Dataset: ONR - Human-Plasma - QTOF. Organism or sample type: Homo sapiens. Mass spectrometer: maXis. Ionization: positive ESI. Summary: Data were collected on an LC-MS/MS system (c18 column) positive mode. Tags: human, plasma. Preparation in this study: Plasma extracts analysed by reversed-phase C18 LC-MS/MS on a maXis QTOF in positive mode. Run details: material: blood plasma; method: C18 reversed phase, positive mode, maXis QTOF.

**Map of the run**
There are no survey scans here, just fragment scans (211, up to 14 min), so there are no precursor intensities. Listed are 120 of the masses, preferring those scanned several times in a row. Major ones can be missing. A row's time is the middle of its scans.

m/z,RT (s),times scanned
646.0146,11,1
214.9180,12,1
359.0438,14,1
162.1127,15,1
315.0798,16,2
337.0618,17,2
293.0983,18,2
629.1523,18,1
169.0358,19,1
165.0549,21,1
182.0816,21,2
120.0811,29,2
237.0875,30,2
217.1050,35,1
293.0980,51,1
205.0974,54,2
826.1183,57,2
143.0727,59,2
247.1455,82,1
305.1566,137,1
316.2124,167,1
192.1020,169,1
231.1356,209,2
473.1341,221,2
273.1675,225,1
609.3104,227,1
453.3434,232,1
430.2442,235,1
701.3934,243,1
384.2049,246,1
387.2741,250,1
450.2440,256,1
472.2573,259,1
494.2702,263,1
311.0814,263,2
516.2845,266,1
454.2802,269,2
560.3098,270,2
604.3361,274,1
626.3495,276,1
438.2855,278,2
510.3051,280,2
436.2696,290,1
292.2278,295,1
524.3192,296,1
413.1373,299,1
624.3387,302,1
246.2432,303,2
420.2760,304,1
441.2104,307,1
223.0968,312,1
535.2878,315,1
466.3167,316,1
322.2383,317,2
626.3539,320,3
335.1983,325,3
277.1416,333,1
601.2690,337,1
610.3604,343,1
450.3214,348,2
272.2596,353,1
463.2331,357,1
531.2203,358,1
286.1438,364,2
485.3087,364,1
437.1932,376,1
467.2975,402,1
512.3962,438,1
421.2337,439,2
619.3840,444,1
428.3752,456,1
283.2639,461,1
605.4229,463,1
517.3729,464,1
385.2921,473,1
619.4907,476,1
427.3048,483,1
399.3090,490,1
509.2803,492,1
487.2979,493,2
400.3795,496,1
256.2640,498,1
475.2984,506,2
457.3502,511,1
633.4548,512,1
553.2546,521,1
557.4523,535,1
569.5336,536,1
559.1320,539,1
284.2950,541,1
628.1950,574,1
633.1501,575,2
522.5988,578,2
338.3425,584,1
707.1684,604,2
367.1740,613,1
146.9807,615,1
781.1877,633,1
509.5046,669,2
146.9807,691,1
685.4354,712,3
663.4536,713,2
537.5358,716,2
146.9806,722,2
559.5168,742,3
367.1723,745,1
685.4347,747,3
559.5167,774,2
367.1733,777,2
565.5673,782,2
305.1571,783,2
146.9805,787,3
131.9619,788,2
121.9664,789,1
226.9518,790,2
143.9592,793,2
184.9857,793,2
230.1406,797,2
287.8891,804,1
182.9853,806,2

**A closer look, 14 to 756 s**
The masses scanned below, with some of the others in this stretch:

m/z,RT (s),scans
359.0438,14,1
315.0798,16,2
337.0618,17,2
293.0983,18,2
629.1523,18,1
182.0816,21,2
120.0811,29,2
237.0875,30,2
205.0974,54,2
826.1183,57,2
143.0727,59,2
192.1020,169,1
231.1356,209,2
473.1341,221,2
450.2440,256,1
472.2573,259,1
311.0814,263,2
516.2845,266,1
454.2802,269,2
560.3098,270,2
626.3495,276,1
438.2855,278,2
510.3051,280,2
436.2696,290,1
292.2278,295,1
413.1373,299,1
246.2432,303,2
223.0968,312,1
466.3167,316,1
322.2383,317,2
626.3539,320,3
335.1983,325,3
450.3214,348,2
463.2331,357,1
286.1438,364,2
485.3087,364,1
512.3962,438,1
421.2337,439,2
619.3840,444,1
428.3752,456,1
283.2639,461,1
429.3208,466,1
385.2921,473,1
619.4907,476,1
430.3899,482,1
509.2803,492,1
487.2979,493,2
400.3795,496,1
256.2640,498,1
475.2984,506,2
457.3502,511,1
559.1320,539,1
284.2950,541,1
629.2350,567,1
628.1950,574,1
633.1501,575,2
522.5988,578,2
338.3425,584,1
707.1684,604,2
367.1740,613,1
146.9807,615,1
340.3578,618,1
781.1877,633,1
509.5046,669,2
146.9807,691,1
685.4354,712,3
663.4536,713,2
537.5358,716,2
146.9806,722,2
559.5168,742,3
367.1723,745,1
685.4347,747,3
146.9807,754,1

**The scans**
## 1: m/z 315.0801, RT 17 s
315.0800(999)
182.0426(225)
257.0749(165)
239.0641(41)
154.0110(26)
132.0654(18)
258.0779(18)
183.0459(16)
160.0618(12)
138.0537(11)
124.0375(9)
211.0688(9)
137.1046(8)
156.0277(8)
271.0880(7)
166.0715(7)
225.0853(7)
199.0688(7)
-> Level 2: EDTA | C10H16N2O8 | [M+Na]+ | O=C(O)CN(CCN(CC(=O)O)CC(=O)O)CC(=O)O.
Assigned peaks: 138.0537: C5H9NNaO2+ | 154.0110: C4H5NNaO4+ | 156.0277: C4H7NNaO4+ | 182.0426: C6H9NNaO4+ | 239.0641: C8H12N2NaO5+ | 257.0749: C8H14N2NaO6+ | 315.0800: C10H16N2NaO8+ precursor

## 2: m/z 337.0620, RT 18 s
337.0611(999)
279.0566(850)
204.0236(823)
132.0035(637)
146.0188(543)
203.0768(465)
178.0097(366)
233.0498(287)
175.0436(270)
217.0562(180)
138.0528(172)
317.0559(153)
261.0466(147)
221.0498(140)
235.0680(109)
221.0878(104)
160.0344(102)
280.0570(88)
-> Comes out with scan 1, and the two masses fit one molecule, C10H16N2O8, as [M+Na]+ there and [M+2Na-H]+ here. From this scan alone: Neutral losses: HF to 317.0559.

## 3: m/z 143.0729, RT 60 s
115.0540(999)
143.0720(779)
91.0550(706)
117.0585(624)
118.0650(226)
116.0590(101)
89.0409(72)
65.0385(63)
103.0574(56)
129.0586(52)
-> Small ions: 115.0540 C9H7+.

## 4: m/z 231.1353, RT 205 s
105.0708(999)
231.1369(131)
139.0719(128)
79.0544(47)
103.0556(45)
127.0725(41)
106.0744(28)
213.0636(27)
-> [M+H]+ of C11H14N6; best candidate, uncertain: 2-N-[(2-methylphenyl)methyl]-1,3,5-triazine-2,4,6-triamine, Cc1ccccc1CNc1nc(N)nc(N)n1. Likely class: Benzene and substituted derivatives.
Assigned peaks: 79.0544: C6H7+ | 231.1369: C11H15N6+ precursor
Chance of each structure for C11H14N6 [M+H]+: 0.51 2-N-[(2-methylphenyl)methyl]-1,3,5-triazine-2,4,6-triamine, Cc1ccccc1CNc1nc(N)nc(N)n1 | 0.04 2-N-[(4-methylphenyl)methyl]-1,3,5-triazine-2,4,6-triamine, Cc1ccc(CNc2nc(N)nc(N)n2)cc1 | 0.45 not listed

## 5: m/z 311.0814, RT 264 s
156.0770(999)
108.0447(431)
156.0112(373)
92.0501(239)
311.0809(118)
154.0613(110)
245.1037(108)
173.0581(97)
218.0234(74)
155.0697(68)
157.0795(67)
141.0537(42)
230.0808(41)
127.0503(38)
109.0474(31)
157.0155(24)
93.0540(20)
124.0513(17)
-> Likely Sulfadimethoxine, COc1cc(NS(=O)(=O)c2ccc(N)cc2)nc(OC)n1 (C12H14N4O4S, [M+H]+). Likely class: Benzene and substituted derivatives.
Assigned peaks: 92.0501: C6H6N+ (piece *c1ccc(N)cc1) | 108.0447: C6H6NO+ | 154.0613: C6H8N3O2+ (piece *Nc1cc(OC)nc(OC)n1) | 155.0697: C8H11O3+ | 156.0112: C6H6NO2S+ (piece *S(=O)(=O)c1ccc(N)cc1) | 156.0770: C6H10N3O2+ (piece *Nc1cc(OC)nc(OC)n1) | 218.0234: C6H8N3O4S+ (piece *S(=O)(=O)Nc1cc(OC)nc(OC)n1) | 245.1037: C12H13N4O2+ | 311.0809: C12H15N4O4S+ precursor
Chance of each structure for C12H14N4O4S [M+H]+: 0.79 Sulfadimethoxine, COc1cc(NS(=O)(=O)c2ccc(N)cc2)nc(OC)n1 | 0.09 sulphamoprine, COc1cc(OC)nc(NS(=O)(=O)c2ccc(N)cc2)n1 | 0.05 Sulfadoxine, COc1ncnc(NS(=O)(=O)c2ccc(N)cc2)c1OC | 0.07 not listed

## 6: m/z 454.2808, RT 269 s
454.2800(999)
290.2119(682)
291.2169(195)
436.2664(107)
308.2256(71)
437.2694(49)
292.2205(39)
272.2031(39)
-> Likely formula C24H39NO7 ([M+H]+, ion C24H40NO7+).
Assigned peaks: 290.2119: C18H28NO2+ | 454.2800: C24H40NO7+ precursor

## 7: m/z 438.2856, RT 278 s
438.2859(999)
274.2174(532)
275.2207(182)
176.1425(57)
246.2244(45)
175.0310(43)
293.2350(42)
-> Ion formula probably C24H40NO6+. This scan alone may not settle the call.
Assigned peaks: 274.2174: C18H28NO+ | 438.2859: C24H40NO6+ precursor

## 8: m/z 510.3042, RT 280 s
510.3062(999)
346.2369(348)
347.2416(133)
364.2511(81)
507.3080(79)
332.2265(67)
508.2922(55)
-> Ion formula probably C25H45NNaO8+. Another ion of the same compound would help confirm this.

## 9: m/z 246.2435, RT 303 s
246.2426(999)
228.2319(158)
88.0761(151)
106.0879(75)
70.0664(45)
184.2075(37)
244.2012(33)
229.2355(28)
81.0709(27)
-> The ion is C14H32NO2+. This scan alone may not settle the call.
Assigned peaks: 81.0709: C6H9+ | 88.0761: C4H10NO+ | 228.2319: C14H30NO+ | 246.2426: C14H32NO2+ precursor
Chance of each structure: 0.39 2-[decyl(2-hydroxyethyl)amino]ethanol, CCCCCCCCCCN(CCO)CCO as [M+H]+ | 0.11 Myristic acid, CCCCCCCCCCCCCC(=O)O as [M+NH4]+ | 0.50 not listed

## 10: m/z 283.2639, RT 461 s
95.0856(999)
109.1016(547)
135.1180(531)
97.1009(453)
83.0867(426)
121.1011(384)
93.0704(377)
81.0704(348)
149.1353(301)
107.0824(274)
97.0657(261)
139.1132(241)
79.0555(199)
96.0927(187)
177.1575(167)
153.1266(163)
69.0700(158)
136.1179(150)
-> Likely formula C18H34O2 ([M+H]+, ion C18H35O2+).
Assigned peaks: 69.0700: C5H9+ | 81.0704: C6H9+ | 93.0704: C7H9+ | 95.0856: C7H11+ | 97.0657: C6H9O+ | 97.1009: C7H13+ | 109.1016: C8H13+ | 121.1011: C9H13+ | 153.1266: C10H17O+

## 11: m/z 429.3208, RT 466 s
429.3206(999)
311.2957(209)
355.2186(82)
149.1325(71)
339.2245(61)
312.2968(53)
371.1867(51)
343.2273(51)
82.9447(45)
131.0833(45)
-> Ion formula probably C24H45O6+. This scan alone may not settle the call.

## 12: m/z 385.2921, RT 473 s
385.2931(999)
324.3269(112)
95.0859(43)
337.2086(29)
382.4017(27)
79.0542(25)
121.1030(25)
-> Small ions: 95.0859 C7H11+, 79.0542 C6H7+.

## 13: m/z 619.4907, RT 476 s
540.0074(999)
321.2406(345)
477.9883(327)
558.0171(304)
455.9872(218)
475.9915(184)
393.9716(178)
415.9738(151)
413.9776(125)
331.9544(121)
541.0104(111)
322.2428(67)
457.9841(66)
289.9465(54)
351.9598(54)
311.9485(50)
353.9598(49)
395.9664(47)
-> The ion is C36H68NaO6+. Much of the strong signal is not assigned to this ion.

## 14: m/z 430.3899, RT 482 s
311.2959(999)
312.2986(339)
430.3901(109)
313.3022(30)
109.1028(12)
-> Tentatively bis(2-hydroxyethyl)-methyl-(2-octadecanoyloxyethyl)azanium, CCCCCCCCCCCCCCCCCC(=O)OCC[N+](C)(CCO)CCO or a related isomer (C25H52NO4, [M]+).
Assigned peaks: 311.2959: C20H39O2+ | 430.3901: C25H52NO4+ precursor

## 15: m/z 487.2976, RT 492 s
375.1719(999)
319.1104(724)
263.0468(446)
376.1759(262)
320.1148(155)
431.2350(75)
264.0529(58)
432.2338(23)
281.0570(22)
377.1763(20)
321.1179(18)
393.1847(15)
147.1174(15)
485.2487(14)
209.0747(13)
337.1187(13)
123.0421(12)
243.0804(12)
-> [M+H]+ of C29H43O4P; best candidate, uncertain: CC(C)(C)c1cc2c(c(C(C)(C)C)c1)OP(=O)(O)Oc1c(cc(C(C)(C)C)cc1C(C)(C)C)C2. Likely class: Organic phosphoric acids and derivatives.
Assigned peaks: 263.0468: C13H12O4P+ | 319.1104: C17H20O4P+ | 375.1719: C21H28O4P+ | 431.2350: C25H36O4P+
Chance of each structure for C29H43O4P [M+H]+: 0.52 CC(C)(C)c1cc2c(c(C(C)(C)C)c1)OP(=O)(O)Oc1c(cc(C(C)(C)C)cc1C(C)(C)C)C2 | 0.04 CC(C)(C)c1ccc2c(C(C)(C)C)c1Cc1c(C(C)(C)C)ccc(c1C(C)(C)C)OP(=O)(O)O2 | 0.04 COP1(=O)Oc2c(cc(C(C)(C)C)cc2C(C)(C)C)-c2cc(C(C)(C)C)cc(C(C)(C)C)c2O1 | 0.04 CC(C)(C)c1cc2c(c(C(C)(C)C)c1)Cc1c(cc(C(C)(C)C)cc1C(C)(C)C)OP(=O)(O)O2 | 0.36 not listed

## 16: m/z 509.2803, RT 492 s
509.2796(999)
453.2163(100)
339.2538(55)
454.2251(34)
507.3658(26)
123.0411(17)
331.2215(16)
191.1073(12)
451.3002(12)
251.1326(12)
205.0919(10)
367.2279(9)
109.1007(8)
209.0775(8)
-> Comes out with scan 15, and the two masses fit one molecule, C29H43O4P, as [M+H]+ there and [M+Na]+ here. The ion is then C29H43NaO4P+.

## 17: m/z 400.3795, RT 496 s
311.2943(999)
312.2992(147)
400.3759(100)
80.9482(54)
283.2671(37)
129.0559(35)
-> Ion formula probably C24H50NO3+.
Assigned peaks: 311.2943: C20H39O2+ | 400.3759: C24H50NO3+ precursor
Chance of each structure for C24H50NO3 [M]+: 0.45 2-hydroxyethyl-dimethyl-(2-octadecanoyloxyethyl)azanium, CCCCCCCCCCCCCCCCCC(=O)OCC[N+](C)(C)CCO | 0.55 not listed

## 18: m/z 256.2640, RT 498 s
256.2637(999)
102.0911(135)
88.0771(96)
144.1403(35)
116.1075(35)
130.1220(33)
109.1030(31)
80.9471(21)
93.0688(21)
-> The ion is C16H34NO+. This scan alone may not settle the call.

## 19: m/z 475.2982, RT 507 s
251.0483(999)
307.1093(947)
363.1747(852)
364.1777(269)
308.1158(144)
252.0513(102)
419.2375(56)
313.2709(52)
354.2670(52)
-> Likely formula C28H43O4P ([M+H]+, ion C28H44O4P+).

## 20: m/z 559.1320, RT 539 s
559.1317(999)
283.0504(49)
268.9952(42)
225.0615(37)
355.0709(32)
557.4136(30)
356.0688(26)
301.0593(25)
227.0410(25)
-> Likely siloxane background ion. This scan alone may not settle the call.

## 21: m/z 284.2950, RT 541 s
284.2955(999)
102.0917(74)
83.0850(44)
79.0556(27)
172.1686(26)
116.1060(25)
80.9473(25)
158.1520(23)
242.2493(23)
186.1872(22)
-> Likely formula C18H37NO ([M+H]+, ion C18H38NO+).

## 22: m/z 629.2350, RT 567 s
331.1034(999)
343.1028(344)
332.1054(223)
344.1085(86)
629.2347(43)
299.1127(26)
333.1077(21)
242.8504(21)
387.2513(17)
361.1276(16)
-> Formula candidates: C31H37N2O12+, score 0.30.

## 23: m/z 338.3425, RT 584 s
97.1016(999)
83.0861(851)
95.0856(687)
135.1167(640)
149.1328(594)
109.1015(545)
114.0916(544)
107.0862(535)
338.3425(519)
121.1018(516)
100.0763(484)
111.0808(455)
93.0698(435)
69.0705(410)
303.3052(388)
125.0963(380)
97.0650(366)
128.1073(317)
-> Likely formula C22H43NO ([M+H]+, ion C22H44NO+). Likely class: Fatty Acyls.
Assigned peaks: 69.0705: C5H9+ | 83.0861: C6H11+ | 93.0698: C7H9+ | 95.0856: C7H11+ | 97.0650: C6H9O+ | 97.1016: C7H13+ | 100.0763: C5H10NO+ | 107.0862: C8H11+ | 109.1015: C8H13+ | 111.0808: C7H11O+ | 114.0916: C6H12NO+ | 121.1018: C9H13+ | 125.0963: C8H13O+ | 128.1073: C7H14NO+ | 135.1167: C10H15+ | 149.1328: C11H17+ | 303.3052: C22H39+ | 338.3425: C22H44NO+ precursor

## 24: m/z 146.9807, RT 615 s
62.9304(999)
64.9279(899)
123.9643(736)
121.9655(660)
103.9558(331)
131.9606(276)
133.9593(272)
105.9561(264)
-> Likely inorganic or metal-containing ion.

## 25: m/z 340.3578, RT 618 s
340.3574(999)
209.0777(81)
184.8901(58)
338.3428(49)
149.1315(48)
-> The ion is C22H46NO+. This scan alone may not settle the call.

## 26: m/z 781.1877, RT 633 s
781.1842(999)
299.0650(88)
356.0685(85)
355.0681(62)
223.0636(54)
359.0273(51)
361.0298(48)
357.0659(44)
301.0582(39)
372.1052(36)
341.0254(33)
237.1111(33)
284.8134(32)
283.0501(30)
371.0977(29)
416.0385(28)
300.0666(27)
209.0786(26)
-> Likely siloxane background ion.

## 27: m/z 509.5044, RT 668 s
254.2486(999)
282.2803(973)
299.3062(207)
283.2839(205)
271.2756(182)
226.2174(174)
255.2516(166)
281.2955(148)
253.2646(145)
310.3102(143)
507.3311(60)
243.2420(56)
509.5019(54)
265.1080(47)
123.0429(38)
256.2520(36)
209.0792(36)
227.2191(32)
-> Tentatively N-[2-(tetradecanoylamino)ethyl]hexadecanamide, CCCCCCCCCCCCCCCC(=O)NCCNC(=O)CCCCCCCCCCCCC or a related isomer (C32H64N2O2, [M+H]+). Likely class: Fatty Acyls.
Assigned peaks: 226.2174: C14H28NO+ | 253.2646: C16H33N2+ | 254.2486: C16H32NO+ | 271.2756: C16H35N2O+ | 281.2955: C18H37N2+ | 282.2803: C18H36NO+ | 299.3062: C18H39N2O+ | 310.3102: C20H40NO+ | 509.5019: C32H65N2O2+ precursor

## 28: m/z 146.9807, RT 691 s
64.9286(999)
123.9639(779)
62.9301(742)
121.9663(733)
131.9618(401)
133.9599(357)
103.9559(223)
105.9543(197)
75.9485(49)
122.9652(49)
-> Likely inorganic or metal-containing ion.

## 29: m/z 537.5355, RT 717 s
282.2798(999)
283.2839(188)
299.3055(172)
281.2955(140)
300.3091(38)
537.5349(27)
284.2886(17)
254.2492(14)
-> Tentatively N-[2-(hexadecanoylamino)ethyl]hexadecanamide, CCCCCCCCCCCCCCCC(=O)NCCNC(=O)CCCCCCCCCCCCCCC or a related isomer (C34H68N2O2, [M+H]+). Likely class: Fatty Acyls.
Assigned peaks: 281.2955: C18H37N2+ | 282.2798: C18H36NO+ | 299.3055: C18H39N2O+ | 537.5349: C34H69N2O2+ precursor

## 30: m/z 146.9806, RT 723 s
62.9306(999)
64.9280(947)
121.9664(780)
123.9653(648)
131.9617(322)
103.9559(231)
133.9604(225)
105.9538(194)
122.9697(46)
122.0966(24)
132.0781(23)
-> Likely inorganic or metal-containing ion.

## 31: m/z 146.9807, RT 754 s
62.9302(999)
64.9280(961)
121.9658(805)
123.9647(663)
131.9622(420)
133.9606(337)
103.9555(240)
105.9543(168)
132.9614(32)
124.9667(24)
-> Likely inorganic or metal-containing ion.

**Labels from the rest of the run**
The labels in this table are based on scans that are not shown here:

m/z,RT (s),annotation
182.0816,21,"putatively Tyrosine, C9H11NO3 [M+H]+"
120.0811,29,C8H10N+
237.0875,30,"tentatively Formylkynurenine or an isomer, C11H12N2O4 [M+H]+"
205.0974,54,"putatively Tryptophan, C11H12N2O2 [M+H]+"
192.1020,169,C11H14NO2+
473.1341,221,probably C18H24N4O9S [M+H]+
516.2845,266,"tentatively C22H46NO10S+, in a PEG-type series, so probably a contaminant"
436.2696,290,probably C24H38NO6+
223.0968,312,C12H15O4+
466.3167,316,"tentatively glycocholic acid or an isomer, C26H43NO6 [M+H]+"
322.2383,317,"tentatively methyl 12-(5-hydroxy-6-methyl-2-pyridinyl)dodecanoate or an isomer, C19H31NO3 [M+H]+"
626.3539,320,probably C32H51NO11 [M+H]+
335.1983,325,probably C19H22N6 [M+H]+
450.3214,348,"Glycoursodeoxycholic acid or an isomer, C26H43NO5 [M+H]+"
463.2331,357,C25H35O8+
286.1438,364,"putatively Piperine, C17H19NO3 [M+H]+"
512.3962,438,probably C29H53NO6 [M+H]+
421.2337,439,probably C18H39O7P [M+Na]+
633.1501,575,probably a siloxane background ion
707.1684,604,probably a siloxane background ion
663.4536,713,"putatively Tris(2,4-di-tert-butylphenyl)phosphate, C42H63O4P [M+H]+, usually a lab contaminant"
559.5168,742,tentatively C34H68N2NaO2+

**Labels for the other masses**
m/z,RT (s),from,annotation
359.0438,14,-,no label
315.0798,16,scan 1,"putatively EDTA, C10H16N2O8 [M+Na]+, usually a lab contaminant"
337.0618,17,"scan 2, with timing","probably [M+2Na-H]+ of the molecule that gives 315.0798 (putatively EDTA), usually a lab contaminant"
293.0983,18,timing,"probably [M+H]+ of the molecule that gives 315.0798 (putatively EDTA), usually a lab contaminant"
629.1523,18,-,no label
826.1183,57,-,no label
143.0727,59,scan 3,no label
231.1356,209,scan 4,"tentatively 2-N-[(2-methylphenyl)methyl]-1,3,5-triazine-2,4,6-triamine, C11H14N6 [M+H]+"
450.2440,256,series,"probably a PEG-type polymer or detergent, one of a series 44.026 Da apart in neutral mass"
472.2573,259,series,"probably a PEG-type polymer or detergent, one of a series 44.026 Da apart in neutral mass"
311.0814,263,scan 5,"likely Sulfadimethoxine, C12H14N4O4S [M+H]+, often an added standard"
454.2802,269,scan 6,probably C24H39NO7 [M+H]+
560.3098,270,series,"probably a PEG-type polymer or detergent, one of a series 44.026 Da apart in neutral mass"
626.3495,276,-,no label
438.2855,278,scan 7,tentatively C24H40NO6+
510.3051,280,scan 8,tentatively C25H45NNaO8+
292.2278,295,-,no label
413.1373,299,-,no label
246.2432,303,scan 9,probably C14H32NO2+
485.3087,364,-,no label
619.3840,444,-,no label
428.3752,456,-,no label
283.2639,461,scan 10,probably C18H34O2 [M+H]+
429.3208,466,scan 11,tentatively C24H45O6+
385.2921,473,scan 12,no label
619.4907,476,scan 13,probably C36H68NaO6+ (the spectrum may be mixed)
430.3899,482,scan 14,"tentatively bis(2-hydroxyethyl)-methyl-(2-octadecanoyloxyethyl)azanium or an isomer, C25H52NO4 [M]+, usually a lab contaminant"
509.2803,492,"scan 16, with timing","probably [M+Na]+ of the molecule that gives 487.2979 (C29H43O4P), usually a lab contaminant"
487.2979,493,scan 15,"tentatively CC(C)(C)c1cc2c(c(C(C)(C)C)c1)OP(=O)(O)Oc1c(cc(C(C)(C)C)cc1C(C)(C)C)C2, C29H43O4P [M+H]+, usually a lab contaminant"
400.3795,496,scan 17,tentatively C24H50NO3+
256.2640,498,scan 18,probably C16H34NO+
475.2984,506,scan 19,probably C28H43O4P [M+H]+
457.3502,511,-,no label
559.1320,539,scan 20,probably a siloxane background ion
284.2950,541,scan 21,probably C18H37NO [M+H]+
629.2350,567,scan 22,no label
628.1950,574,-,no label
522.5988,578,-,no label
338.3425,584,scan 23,probably C22H43NO [M+H]+
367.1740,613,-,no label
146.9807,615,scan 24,probably an inorganic or metal-containing ion
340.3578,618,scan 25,probably C22H46NO+
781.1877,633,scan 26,probably a siloxane background ion
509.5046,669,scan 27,"tentatively N-[2-(tetradecanoylamino)ethyl]hexadecanamide or an isomer, C32H64N2O2 [M+H]+, usually a lab contaminant"
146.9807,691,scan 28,probably an inorganic or metal-containing ion
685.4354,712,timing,"probably [M+Na]+ of the molecule that gives 663.4536 (putatively Tris(2,4-di-tert-butylphenyl)phosphate), usually a lab contaminant"
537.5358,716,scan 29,"tentatively N-[2-(hexadecanoylamino)ethyl]hexadecanamide or an isomer, C34H68N2O2 [M+H]+, usually a lab contaminant"
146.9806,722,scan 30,probably an inorganic or metal-containing ion
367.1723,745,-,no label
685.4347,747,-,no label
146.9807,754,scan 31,probably an inorganic or metal-containing ion

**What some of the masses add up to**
- At 16 s, 3 masses probably come from one molecule, putatively EDTA (C10H16N2O8), usually a lab contaminant: 315.0798 [M+Na]+, 293.0983 [M+H]+ and 337.0618 [M+2Na-H]+.
- At 493 s, 2 masses probably come from one molecule, tentatively CC(C)(C)c1cc2c(c(C(C)(C)C)c1)OP(=O)(O)Oc1c(cc(C(C)(C)C)cc1C(C)(C)C)C2 (C29H43O4P), usually a lab contaminant: 487.2979 [M+H]+ and 509.2803 [M+Na]+.
- At 713 s, 2 masses probably come from one molecule, putatively Tris(2,4-di-tert-butylphenyl)phosphate (C42H63O4P), usually a lab contaminant: 663.4536 [M+H]+ and 685.4354 [M+Na]+.